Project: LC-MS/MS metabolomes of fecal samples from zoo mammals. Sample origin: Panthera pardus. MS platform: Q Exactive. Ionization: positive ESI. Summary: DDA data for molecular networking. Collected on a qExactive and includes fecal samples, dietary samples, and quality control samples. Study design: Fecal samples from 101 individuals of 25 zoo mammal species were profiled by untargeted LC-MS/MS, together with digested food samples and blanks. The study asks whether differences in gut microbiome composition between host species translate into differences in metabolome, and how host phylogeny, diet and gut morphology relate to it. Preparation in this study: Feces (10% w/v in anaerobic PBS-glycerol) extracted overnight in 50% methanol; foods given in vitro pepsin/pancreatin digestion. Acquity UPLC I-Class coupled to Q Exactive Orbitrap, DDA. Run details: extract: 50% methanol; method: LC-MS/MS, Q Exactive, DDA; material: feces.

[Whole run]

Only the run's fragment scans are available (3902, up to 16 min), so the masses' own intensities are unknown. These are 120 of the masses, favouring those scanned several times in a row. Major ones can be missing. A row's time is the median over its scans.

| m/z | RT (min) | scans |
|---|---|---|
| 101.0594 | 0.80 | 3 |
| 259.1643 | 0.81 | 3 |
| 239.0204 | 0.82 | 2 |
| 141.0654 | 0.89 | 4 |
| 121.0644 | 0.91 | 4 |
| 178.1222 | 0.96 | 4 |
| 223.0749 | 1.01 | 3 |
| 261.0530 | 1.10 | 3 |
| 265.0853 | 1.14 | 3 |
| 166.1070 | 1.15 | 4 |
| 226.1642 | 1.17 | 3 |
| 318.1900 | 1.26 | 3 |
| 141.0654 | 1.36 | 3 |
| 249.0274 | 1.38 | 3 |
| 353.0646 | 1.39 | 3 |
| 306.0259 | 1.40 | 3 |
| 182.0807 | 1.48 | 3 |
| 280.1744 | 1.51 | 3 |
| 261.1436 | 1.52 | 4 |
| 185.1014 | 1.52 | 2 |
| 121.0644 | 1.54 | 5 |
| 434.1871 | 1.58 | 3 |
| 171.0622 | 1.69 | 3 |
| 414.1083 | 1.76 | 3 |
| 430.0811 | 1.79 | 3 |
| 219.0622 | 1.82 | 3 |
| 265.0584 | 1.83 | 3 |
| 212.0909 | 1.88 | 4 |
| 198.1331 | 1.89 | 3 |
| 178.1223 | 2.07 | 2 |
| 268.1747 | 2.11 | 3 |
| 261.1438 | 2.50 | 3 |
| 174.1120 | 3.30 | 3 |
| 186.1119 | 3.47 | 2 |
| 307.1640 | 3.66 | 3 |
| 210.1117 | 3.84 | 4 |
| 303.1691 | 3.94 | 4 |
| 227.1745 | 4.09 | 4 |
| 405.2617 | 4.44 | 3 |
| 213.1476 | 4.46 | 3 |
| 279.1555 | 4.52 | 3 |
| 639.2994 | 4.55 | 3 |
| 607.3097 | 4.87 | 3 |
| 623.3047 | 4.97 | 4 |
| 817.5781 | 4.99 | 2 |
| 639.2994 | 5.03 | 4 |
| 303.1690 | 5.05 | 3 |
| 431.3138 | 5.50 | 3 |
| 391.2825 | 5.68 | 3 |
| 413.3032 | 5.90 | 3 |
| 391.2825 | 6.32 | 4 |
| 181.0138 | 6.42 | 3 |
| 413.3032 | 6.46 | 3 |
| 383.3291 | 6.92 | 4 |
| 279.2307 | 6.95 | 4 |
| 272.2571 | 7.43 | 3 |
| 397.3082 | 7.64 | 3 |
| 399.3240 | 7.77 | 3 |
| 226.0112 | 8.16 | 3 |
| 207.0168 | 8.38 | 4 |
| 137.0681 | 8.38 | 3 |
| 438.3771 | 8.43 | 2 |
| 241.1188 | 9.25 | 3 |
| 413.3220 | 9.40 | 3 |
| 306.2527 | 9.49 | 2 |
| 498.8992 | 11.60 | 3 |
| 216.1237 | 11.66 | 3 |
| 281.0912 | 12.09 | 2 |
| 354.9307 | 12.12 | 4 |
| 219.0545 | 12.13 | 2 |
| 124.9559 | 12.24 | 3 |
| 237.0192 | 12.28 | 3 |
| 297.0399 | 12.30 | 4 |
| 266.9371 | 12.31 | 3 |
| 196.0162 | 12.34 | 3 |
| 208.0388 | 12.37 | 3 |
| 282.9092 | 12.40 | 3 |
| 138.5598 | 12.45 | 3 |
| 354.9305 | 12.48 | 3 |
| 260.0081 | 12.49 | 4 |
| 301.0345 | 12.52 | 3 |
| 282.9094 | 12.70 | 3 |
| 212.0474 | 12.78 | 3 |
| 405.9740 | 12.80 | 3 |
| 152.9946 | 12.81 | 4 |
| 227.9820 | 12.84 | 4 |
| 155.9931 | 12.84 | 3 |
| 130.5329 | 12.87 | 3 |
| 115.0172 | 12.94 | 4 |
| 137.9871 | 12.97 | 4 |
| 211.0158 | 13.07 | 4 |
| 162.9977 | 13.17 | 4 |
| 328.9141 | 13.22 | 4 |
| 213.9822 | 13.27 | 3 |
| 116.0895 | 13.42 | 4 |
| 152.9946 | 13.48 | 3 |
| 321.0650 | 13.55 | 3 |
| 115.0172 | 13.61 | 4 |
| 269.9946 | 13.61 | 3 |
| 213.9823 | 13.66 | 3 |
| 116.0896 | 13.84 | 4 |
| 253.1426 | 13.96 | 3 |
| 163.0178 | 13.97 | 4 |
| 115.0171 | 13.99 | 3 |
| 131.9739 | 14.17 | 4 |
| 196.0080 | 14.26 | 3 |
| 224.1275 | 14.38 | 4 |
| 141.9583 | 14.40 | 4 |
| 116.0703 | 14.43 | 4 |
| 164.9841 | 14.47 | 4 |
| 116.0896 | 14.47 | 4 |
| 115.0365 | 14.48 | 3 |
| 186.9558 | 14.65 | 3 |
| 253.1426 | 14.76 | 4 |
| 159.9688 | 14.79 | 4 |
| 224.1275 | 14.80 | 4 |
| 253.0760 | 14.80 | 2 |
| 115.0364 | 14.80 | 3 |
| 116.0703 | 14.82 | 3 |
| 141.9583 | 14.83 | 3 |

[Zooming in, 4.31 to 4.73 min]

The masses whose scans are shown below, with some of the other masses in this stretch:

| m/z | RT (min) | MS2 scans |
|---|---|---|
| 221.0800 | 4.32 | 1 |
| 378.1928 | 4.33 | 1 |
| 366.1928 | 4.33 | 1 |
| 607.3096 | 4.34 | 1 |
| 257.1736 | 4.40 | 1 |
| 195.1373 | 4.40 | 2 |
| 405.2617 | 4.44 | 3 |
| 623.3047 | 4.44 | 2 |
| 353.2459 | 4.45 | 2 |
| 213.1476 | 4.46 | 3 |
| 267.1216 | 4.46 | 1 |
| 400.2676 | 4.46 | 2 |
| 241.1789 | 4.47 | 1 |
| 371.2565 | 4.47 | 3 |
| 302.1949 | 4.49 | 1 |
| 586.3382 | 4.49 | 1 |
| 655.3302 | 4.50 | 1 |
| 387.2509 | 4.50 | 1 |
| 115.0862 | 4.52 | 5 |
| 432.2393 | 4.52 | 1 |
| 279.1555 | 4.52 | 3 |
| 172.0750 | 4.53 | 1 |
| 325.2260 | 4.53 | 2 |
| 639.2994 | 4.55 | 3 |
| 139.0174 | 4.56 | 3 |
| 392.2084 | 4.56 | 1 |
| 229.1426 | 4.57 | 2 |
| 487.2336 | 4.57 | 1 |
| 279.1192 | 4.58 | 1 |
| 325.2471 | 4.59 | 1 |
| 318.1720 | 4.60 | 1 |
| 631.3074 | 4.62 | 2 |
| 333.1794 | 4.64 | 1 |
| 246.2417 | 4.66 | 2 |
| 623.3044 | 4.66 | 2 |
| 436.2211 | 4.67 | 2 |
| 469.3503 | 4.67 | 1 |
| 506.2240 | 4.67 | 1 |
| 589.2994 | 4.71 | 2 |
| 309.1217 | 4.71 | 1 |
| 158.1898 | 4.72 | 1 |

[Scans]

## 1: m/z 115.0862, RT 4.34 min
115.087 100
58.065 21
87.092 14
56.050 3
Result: The ion is C5H11N2O+. Possibly formed in the source. Estimated probability 1.00.
Assigned peaks: 56.050 = C3H6N+ (C2H5NO lost) | 58.065 = C3H8N+ (C2H3NO lost) | 87.092 = C4H11N2+ (CO lost) | 115.087 = C5H11N2O+ precursor

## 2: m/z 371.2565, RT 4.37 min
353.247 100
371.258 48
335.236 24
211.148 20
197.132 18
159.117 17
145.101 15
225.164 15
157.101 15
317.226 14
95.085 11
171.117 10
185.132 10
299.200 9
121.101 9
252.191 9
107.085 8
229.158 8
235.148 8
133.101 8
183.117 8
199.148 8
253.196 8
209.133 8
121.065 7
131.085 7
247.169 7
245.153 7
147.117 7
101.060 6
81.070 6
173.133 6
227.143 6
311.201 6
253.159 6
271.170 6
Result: The ion is C24H35O3+. Estimated probability 1.00. Class: Steroids and steroid derivatives.
Assigned peaks: 81.070 = C6H9+ | 95.085 = C7H11+ | 101.060 = C5H9O2+ | 107.085 = C8H11+ | 121.065 = C8H9O+ | 121.101 = C9H13+ | 131.085 = C10H11+ | 133.101 = C10H13+ | 145.101 = C11H13+ | 147.117 = C11H15+ | 157.101 = C12H13+ | 159.117 = C12H15+ | 171.117 = C13H15+ | 173.133 = C13H17+ (C11H18O3 lost) | 183.117 = C14H15+ (C10H20O3 lost) | 185.132 = C14H17+ (C10H18O3 lost) | 197.132 = C15H17+ (C9H18O3 lost) | 199.148 = C15H19+ (C9H16O3 lost) | 209.133 = C16H17+ (C8H18O3 lost) | 211.148 = C16H19+ (C8H16O3 lost) | 225.164 = C17H21+ (C7H14O3 lost) | 227.143 = C16H19O+ (C8H16O2 lost) | 229.158 = C16H21O+ (C8H14O2 lost) | 245.153 = C16H21O2+ (C8H14O lost) | 247.169 = C16H23O2+ (C8H12O lost) | 253.159 = C18H21O+ (C6H14O2 lost) | 253.196 = C19H25+ (C5H10O3 lost) | 271.170 = C18H23O2+ (C6H12O lost) | 299.200 = C20H27O2+ (C4H8O lost) | 311.201 = C21H27O2+ (C3H8O lost) | 317.226 = C24H29+ (3 H2O lost) | 335.236 = C24H31O+ (2 H2O lost) | 353.247 = C24H33O2+ (H2O lost) | 371.258 = C24H35O3+ precursor

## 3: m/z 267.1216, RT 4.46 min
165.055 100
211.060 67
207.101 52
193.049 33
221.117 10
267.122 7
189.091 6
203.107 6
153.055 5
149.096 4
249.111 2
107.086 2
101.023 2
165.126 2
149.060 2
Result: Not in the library, but it fragments like 1-[3-hydroxy-2-(2-hydroxypropan-2-yl)-2,3-dihydro-1-benzofuran-5-yl]ethanone (CC(=O)c1ccc2c(c1)C(O)C(C(C)(C)O)O2) offset by +30.0106 = +CH2O. Likely C14H18O5, observed as [M+H]+. Treat the relationship as a lead only.
Assigned peaks: 149.060 = C9H9O2+ (C5H10O3 lost) | 149.096 = C10H13O+ (C4H6O4 lost) | 153.055 = C8H9O3+ (C6H10O2 lost) | 165.055 = C9H9O3+ (C5H10O2 lost) | 189.091 = C12H13O2+ (C2H6O3 lost) | 193.049 = C10H9O4+ (C4H10O lost) | 207.101 = C12H15O3+ (C2H4O2 lost) | 211.060 = C10H11O5+ (C4H8 lost) | 221.117 = C13H17O3+ (CH2O2 lost) | 267.122 = C14H19O5+ precursor

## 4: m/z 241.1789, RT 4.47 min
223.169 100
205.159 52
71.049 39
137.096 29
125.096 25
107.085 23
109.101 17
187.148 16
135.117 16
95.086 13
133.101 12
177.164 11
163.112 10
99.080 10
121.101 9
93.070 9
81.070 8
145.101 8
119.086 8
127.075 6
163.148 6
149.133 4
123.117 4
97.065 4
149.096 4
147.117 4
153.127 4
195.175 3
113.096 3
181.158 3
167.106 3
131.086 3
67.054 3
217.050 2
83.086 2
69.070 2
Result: Likely formula C14H24O3 ([M+H]+, ion C14H25O3+). Estimated probability 0.75.
Assigned peaks: 71.049 = C4H7O+ (C10H18O2 lost) | 81.070 = C6H9+ (C8H16O3 lost) | 93.070 = C7H9+ (C7H16O3 lost) | 95.086 = C7H11+ (C7H14O3 lost) | 97.065 = C6H9O+ (C8H16O2 lost) | 99.080 = C6H11O+ (C8H14O2 lost) | 107.085 = C8H11+ (C6H14O3 lost) | 109.101 = C8H13+ (C6H12O3 lost) | 119.086 = C9H11+ | 121.101 = C9H13+ (C5H12O3 lost) | 123.117 = C9H15+ (C5H10O3 lost) | 125.096 = C8H13O+ (C6H12O2 lost) | 127.075 = C7H11O2+ (C7H14O lost) | 135.117 = C10H15+ (C4H10O3 lost) | 137.096 = C9H13O+ (C5H12O2 lost) | 145.101 = C11H13+ | 149.133 = C11H17+ (C3H8O3 lost) | 163.112 = C11H15O+ | 163.148 = C12H19+ (C2H6O3 lost) | 177.164 = C13H21+ (CH2O2 + H2O lost) | 187.148 = C14H19+ (3 H2O lost) | 205.159 = C14H21O+ (2 H2O lost) | 223.169 = C14H23O2+ (H2O lost)

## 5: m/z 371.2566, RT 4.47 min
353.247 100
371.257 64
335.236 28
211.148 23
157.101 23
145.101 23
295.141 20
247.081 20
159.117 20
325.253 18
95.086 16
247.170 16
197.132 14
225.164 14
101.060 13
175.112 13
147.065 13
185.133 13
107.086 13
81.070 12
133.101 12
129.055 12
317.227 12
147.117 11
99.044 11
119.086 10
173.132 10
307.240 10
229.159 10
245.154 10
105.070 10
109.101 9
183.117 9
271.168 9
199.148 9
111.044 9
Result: The ion is C24H35O3+. Estimated probability 1.00.
Assigned peaks: 81.070 = C6H9+ | 95.086 = C7H11+ | 99.044 = C5H7O2+ | 101.060 = C5H9O2+ | 105.070 = C8H9+ | 107.086 = C8H11+ | 109.101 = C8H13+ | 111.044 = C6H7O2+ | 119.086 = C9H11+ | 129.055 = C6H9O3+ | 133.101 = C10H13+ | 145.101 = C11H13+ | 147.117 = C11H15+ | 157.101 = C12H13+ | 159.117 = C12H15+ | 173.132 = C13H17+ (C11H18O3 lost) | 175.112 = C12H15O+ (C12H20O2 lost) | 183.117 = C14H15+ (C10H20O3 lost) | 185.133 = C14H17+ (C10H18O3 lost) | 197.132 = C15H17+ (C9H18O3 lost) | 199.148 = C15H19+ (C9H16O3 lost) | 211.148 = C16H19+ (C8H16O3 lost) | 225.164 = C17H21+ (C7H14O3 lost) | 229.159 = C16H21O+ (C8H14O2 lost) | 245.154 = C16H21O2+ (C8H14O lost) | 247.170 = C16H23O2+ (C8H12O lost) | 271.168 = C18H23O2+ (C6H12O lost) | 317.227 = C24H29+ (3 H2O lost) | 325.253 = C23H33O+ (CH2O2 lost) | 335.236 = C24H31O+ (2 H2O lost) | 353.247 = C24H33O2+ (H2O lost) | 371.257 = C24H35O3+ precursor

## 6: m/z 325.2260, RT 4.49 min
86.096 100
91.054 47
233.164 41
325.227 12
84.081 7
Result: [M]+, C21H29N2O, CC[N+](CC)(CC(=O)Nc1c(C)cccc1C)Cc1ccccc1, Denatonium [level 2].
Assigned peaks: 84.081 = C5H10N+ | 86.096 = C5H12N+ | 91.054 = C7H7+ benzyl/tropylium | 233.164 = C14H21N2O+ (C7H8 lost) | 325.227 = C21H29N2O+ precursor

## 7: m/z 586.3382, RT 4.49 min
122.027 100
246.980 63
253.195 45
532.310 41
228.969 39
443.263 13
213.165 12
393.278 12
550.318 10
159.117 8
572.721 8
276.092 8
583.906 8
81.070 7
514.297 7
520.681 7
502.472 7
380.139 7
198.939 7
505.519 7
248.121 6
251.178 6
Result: Ion formula probably C30H52NO8S+. Estimated probability 0.81.
Assigned peaks: 81.070 = C6H9+ | 122.027 = C3H8NO2S+ | 159.117 = C12H15+ | 213.165 = C16H21+ | 253.195 = C19H25+ | 380.139 = C15H26NO8S+ | 393.278 = C27H37O2+ | 443.263 = C23H39O8+ (C7H13NS lost) | 514.297 = C30H44NO4S+ | 532.310 = C30H46NO5S+ (3 H2O lost) | 550.318 = C30H48NO6S+ (2 H2O lost)

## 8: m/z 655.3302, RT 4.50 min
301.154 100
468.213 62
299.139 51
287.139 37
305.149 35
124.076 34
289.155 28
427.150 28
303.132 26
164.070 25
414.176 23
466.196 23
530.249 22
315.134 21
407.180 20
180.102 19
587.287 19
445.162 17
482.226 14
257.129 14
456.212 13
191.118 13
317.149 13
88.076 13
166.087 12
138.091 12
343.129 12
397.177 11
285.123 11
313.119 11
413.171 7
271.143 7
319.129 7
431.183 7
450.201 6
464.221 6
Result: By mass alone: 138.091 C8H12NO+, 124.076 C7H10NO+, 88.076 C4H10NO+.

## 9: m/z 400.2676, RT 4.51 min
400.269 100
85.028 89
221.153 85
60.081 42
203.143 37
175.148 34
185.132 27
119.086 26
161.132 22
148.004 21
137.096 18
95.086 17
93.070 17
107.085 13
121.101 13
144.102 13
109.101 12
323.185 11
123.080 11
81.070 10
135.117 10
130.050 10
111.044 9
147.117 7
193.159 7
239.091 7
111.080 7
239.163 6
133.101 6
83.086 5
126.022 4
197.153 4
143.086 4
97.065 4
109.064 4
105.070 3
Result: [M+H]+ of CAR 14:2;O2, C21H37NO6 (rule-based lipid annotation).
Assigned peaks: 60.081 = C3H10N+ | 81.070 = C6H9+ | 83.086 = C6H11+ | 85.028 = C4H5O2+ | 93.070 = C7H9+ | 95.086 = C7H11+ | 107.085 = C8H11+ | 109.101 = C8H13+ | 111.044 = C6H7O2+ | 111.080 = C7H11O+ | 119.086 = C9H11+ | 121.101 = C9H13+ | 123.080 = C8H11O+ | 130.050 = C5H8NO3+ | 133.101 = C10H13+ | 135.117 = C10H15+ | 137.096 = C9H13O+ | 143.086 = C11H11+ | 144.102 = C7H14NO2+ | 147.117 = C11H15+ | 161.132 = C12H17+ | 175.148 = C13H19+ | 185.132 = C14H17+ | 193.159 = C13H21O+ | 197.153 = C12H21O2+ | 203.143 = C14H19O+ | 221.153 = C14H21O2+ (C7H17NO4 lost) | 323.185 = C18H27O5+ | 400.269 = C21H38NO6+ precursor

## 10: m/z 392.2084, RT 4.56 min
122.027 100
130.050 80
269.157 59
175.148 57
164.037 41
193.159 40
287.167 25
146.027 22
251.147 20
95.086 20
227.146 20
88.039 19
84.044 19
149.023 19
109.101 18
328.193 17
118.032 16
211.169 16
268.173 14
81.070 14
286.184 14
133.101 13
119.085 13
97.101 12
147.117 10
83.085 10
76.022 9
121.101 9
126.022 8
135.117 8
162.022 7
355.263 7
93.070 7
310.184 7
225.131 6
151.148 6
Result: Ion formula probably C18H34NO6S+. Estimated probability 0.86.
Assigned peaks: 76.022 = C2H6NS+ | 81.070 = C6H9+ | 83.085 = C6H11+ | 84.044 = C4H6NO+ | 88.039 = C3H6NO2+ | 93.070 = C7H9+ | 95.086 = C7H11+ | 97.101 = C7H13+ | 109.101 = C8H13+ | 118.032 = C4H8NOS+ | 119.085 = C9H11+ | 121.101 = C9H13+ | 122.027 = C3H8NO2S+ | 126.022 = C2H8NO3S+ | 130.050 = C5H8NO3+ | 133.101 = C10H13+ | 135.117 = C10H15+ | 146.027 = C5H8NO2S+ | 147.117 = C11H15+ | 149.023 = C8H5O3+ | 151.148 = C11H19+ | 162.022 = C5H8NO3S+ | 164.037 = C5H10NO3S+ | 175.148 = C13H19+ | 193.159 = C13H21O+ (C5H13NO5S lost) | 211.169 = C13H23O2+ (C5H11NO4S lost) | 225.131 = C13H21OS+ (C5H13NO5 lost) | 227.146 = C13H23OS+ (C5H11NO5 lost) | 251.147 = C15H23OS+ | 268.173 = C15H26NOS+ (C3H8O5 lost) | 269.157 = C15H25O2S+ (C3H9NO4 lost) | 286.184 = C15H28NO2S+ (C3H6O4 lost) | 287.167 = C15H27O3S+ (C3H7NO3 lost) | 310.184 = C17H28NO2S+ | 328.193 = C17H30NO3S+ (CH2O2 + H2O lost)

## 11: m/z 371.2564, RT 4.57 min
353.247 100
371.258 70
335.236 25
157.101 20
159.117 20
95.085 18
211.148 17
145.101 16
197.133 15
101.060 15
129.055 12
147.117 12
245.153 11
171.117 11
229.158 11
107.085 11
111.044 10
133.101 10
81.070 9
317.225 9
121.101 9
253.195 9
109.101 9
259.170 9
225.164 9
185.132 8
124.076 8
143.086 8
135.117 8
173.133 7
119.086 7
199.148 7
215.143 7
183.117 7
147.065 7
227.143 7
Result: The ion is C24H35O3+. Estimated probability 1.00. Class: Steroids and steroid derivatives.
Assigned peaks: 81.070 = C6H9+ | 95.085 = C7H11+ | 101.060 = C5H9O2+ | 107.085 = C8H11+ | 109.101 = C8H13+ | 111.044 = C6H7O2+ | 119.086 = C9H11+ | 121.101 = C9H13+ | 129.055 = C6H9O3+ | 133.101 = C10H13+ | 135.117 = C10H15+ | 143.086 = C11H11+ | 145.101 = C11H13+ | 147.117 = C11H15+ | 157.101 = C12H13+ | 159.117 = C12H15+ | 171.117 = C13H15+ | 173.133 = C13H17+ (C11H18O3 lost) | 183.117 = C14H15+ (C10H20O3 lost) | 185.132 = C14H17+ (C10H18O3 lost) | 197.133 = C15H17+ (C9H18O3 lost) | 199.148 = C15H19+ (C9H16O3 lost) | 211.148 = C16H19+ (C8H16O3 lost) | 215.143 = C15H19O+ (C9H16O2 lost) | 225.164 = C17H21+ (C7H14O3 lost) | 227.143 = C16H19O+ (C8H16O2 lost) | 229.158 = C16H21O+ (C8H14O2 lost) | 245.153 = C16H21O2+ (C8H14O lost) | 253.195 = C19H25+ (C5H10O3 lost) | 259.170 = C17H23O2+ (C7H12O lost) | 317.225 = C24H29+ (3 H2O lost) | 335.236 = C24H31O+ (2 H2O lost) | 353.247 = C24H33O2+ (H2O lost) | 371.258 = C24H35O3+ precursor

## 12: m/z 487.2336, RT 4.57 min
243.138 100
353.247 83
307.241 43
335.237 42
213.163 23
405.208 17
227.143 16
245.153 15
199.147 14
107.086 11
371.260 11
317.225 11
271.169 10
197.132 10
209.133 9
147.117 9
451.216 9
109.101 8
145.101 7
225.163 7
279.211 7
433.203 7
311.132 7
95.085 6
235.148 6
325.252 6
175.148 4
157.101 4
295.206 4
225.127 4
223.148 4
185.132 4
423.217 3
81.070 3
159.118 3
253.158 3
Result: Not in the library, but it fragments like 3-alpha-7-beta-12-keto (CC(CCC(=O)O)C1CCC2C3C(O)CC4CC(O)CCC4(C)C3CC(=O)C12C) offset by +79.9568 = +O3S. So [M+H]+ of C24H38O8S. The link is tentative.
Assigned peaks: 81.070 = C6H9+ | 95.085 = C7H11+ | 107.086 = C8H11+ | 109.101 = C8H13+ | 145.101 = C11H13+ | 147.117 = C11H15+ | 157.101 = C12H13+ | 185.132 = C14H17+ | 197.132 = C15H17+ | 199.147 = C15H19+ | 209.133 = C16H17+ | 213.163 = C16H21+ | 225.127 = C16H17O+ | 225.163 = C17H21+ | 227.143 = C16H19O+ | 243.138 = C16H19O2+ | 245.153 = C16H21O2+ | 253.158 = C18H21O+ | 271.169 = C18H23O2+ | 295.206 = C21H27O+ | 307.241 = C23H31+ | 311.132 = C16H23O4S+ (C8H16O4 lost) | 325.252 = C23H33O+ | 405.208 = C23H33O4S+ | 433.203 = C24H33O5S+ (3 H2O lost) | 451.216 = C24H35O6S+ (2 H2O lost)

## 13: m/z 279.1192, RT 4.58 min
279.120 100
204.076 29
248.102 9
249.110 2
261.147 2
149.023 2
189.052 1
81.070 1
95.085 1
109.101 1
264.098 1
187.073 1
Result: Likely formula C13H20O5 ([M+Na]+, ion C13H20NaO5+). Estimated probability 0.95.
Candidates for C13H20O5 [M+Na]+, with the chance of each: 0.29 2-[4-(3-Hydroxypropyl)-2-methoxyphenoxy]-1,3-propanediol, COc1cc(CCCO)ccc1OC(CO)CO | 0.71 none of these
Assigned peaks: 81.070 = C6H9+ (C7H11NaO5 lost) | 95.085 = C7H11+ (C6H9NaO5 lost) | 149.023 = C8H5O3+ | 189.052 = C9H10NaO3+ (C4H10O2 lost) | 204.076 = C10H13NaO3+• | 248.102 = C12H17NaO4+• | 249.110 = C12H18NaO4+ (CH2O lost) | 279.120 = C13H20NaO5+ precursor

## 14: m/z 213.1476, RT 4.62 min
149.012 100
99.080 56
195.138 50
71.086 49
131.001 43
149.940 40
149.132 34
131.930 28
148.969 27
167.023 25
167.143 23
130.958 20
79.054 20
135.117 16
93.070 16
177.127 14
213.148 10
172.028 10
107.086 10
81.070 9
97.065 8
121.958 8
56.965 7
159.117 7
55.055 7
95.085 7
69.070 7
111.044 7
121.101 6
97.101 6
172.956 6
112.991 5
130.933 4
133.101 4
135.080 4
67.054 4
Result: The ion is C12H21O3+. This scan alone may not settle the call. Much of the strong signal is not assigned to this ion.

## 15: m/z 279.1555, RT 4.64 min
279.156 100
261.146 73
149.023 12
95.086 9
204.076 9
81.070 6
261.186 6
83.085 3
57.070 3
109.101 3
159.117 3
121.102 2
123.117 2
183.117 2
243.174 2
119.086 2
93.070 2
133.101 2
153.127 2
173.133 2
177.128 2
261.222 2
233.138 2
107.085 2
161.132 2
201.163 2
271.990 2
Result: Likely formula C14H24O4 ([M+Na]+, ion C14H24NaO4+). Estimated probability 0.96.
Assigned peaks: 81.070 = C6H9+ (C8H15NaO4 lost) | 83.085 = C6H11+ (C8H13NaO4 lost) | 95.086 = C7H11+ (C7H13NaO4 lost) | 261.146 = C14H22NaO3+ (H2O lost) | 279.156 = C14H24NaO4+ precursor

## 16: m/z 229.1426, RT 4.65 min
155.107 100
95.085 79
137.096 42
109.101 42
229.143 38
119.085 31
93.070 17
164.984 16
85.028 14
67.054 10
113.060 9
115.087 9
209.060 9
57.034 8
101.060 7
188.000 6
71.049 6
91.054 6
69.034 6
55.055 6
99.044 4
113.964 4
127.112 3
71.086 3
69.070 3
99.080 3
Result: Likely formula C12H20O4 ([M+H]+, ion C12H21O4+). Estimated probability 0.94.
Assigned peaks: 55.055 = C4H7+ (C8H14O4 lost) | 57.034 = C3H5O+ (C9H16O3 lost) | 67.054 = C5H7+ (C7H14O4 lost) | 69.034 = C4H5O+ (C8H16O3 lost) | 71.049 = C4H7O+ (C8H14O3 lost) | 85.028 = C4H5O2+ (C8H16O2 lost) | 91.054 = C7H7+ | 93.070 = C7H9+ (C5H12O4 lost) | 95.085 = C7H11+ (C5H10O4 lost) | 101.060 = C5H9O2+ (C7H12O2 lost) | 109.101 = C8H13+ (C4H8O4 lost) | 113.060 = C6H9O2+ (C6H12O2 lost) | 119.085 = C9H11+ | 137.096 = C9H13O+ (C3H8O3 lost) | 155.107 = C9H15O2+ (C3H6O2 lost) | 229.143 = C12H21O4+ precursor

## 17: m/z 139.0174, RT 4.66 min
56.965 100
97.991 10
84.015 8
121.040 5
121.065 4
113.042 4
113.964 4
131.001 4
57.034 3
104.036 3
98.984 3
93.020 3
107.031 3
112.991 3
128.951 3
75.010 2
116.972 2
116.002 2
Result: Reads as calcium adduct ion (CaC4H7N2O+). Estimated probability 0.92.

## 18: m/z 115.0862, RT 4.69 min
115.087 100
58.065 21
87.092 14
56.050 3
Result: Tentatively 1,3-Dimethyl-2-imidazolidinone, CN1CCN(C)C1=O (C5H10N2O, [M+H]+). Estimated probability 0.68.
Candidates for C5H10N2O [M+H]+, with the chance of each: 0.68 1,3-Dimethyl-2-imidazolidinone, CN1CCN(C)C1=O | 0.07 1-methylpiperazin-2-one, CN1CCNCC1=O | 0.25 none of these
Assigned peaks: 56.050 = C3H6N+ (C2H5NO lost) | 58.065 = C3H8N+ (C2H3NO lost) | 87.092 = C4H11N2+ (CO lost) | 115.087 = C5H11N2O+ precursor

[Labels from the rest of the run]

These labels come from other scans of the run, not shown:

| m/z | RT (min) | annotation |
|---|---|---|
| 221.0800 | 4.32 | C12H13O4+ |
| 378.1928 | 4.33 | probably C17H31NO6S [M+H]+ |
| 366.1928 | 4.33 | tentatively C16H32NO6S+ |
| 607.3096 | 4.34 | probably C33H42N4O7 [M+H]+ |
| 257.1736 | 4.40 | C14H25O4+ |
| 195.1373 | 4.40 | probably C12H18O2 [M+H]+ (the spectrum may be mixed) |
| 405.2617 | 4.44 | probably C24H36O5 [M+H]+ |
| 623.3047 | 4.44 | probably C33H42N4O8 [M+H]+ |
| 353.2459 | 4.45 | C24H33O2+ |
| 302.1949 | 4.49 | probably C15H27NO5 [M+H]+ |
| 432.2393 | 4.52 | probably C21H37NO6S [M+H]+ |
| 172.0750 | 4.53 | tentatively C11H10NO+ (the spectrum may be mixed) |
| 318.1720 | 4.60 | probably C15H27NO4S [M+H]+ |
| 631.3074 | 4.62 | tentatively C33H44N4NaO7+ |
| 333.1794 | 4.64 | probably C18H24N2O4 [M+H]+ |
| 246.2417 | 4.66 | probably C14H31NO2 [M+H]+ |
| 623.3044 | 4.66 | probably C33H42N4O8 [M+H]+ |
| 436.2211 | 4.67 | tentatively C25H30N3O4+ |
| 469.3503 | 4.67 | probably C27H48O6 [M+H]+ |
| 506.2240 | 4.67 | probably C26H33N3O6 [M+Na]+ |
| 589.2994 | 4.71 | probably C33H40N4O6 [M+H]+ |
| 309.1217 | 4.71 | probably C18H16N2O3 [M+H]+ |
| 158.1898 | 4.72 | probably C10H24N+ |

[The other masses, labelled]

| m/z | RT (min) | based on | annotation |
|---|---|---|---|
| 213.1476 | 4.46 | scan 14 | probably C12H21O3+ (the spectrum may be mixed) |
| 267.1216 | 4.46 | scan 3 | probably C14H18O5 [M+H]+ |
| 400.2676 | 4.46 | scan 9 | CAR 14:2;O2, C21H37NO6 [M+H]+ |
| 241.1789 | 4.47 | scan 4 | probably C14H24O3 [M+H]+ |
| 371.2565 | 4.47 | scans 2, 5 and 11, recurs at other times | C24H35O3+ (perhaps background, or a peak's tail) |
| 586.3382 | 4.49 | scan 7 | tentatively C30H52NO8S+ |
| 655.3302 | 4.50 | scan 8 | unlabelled |
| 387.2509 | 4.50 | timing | probably [M+H-H2O]+ of the molecule that gives 405.2617 (C24H36O5) |
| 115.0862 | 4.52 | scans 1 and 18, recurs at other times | tentatively 1,3-Dimethyl-2-imidazolidinone, C5H10N2O [M+H]+ (perhaps background, or a peak's tail) |
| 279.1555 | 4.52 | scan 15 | probably C14H24O4 [M+Na]+ |
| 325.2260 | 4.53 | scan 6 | putatively Denatonium, C21H29N2O [M]+, usually a lab contaminant |
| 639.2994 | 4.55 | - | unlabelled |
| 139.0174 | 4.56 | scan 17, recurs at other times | probably a calcium adduct ion (perhaps background, or a peak's tail) |
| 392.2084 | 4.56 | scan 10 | tentatively C18H34NO6S+ |
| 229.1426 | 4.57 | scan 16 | probably C12H20O4 [M+H]+ |
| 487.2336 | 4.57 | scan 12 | probably C24H38O8S [M+H]+ |
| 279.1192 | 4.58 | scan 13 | probably C13H20O5 [M+Na]+ |
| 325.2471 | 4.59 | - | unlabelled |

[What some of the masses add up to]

- At 4.44 min, 2 masses probably come from one molecule, C24H36O5: 405.2617 [M+H]+ and 387.2509 [M+H-H2O]+.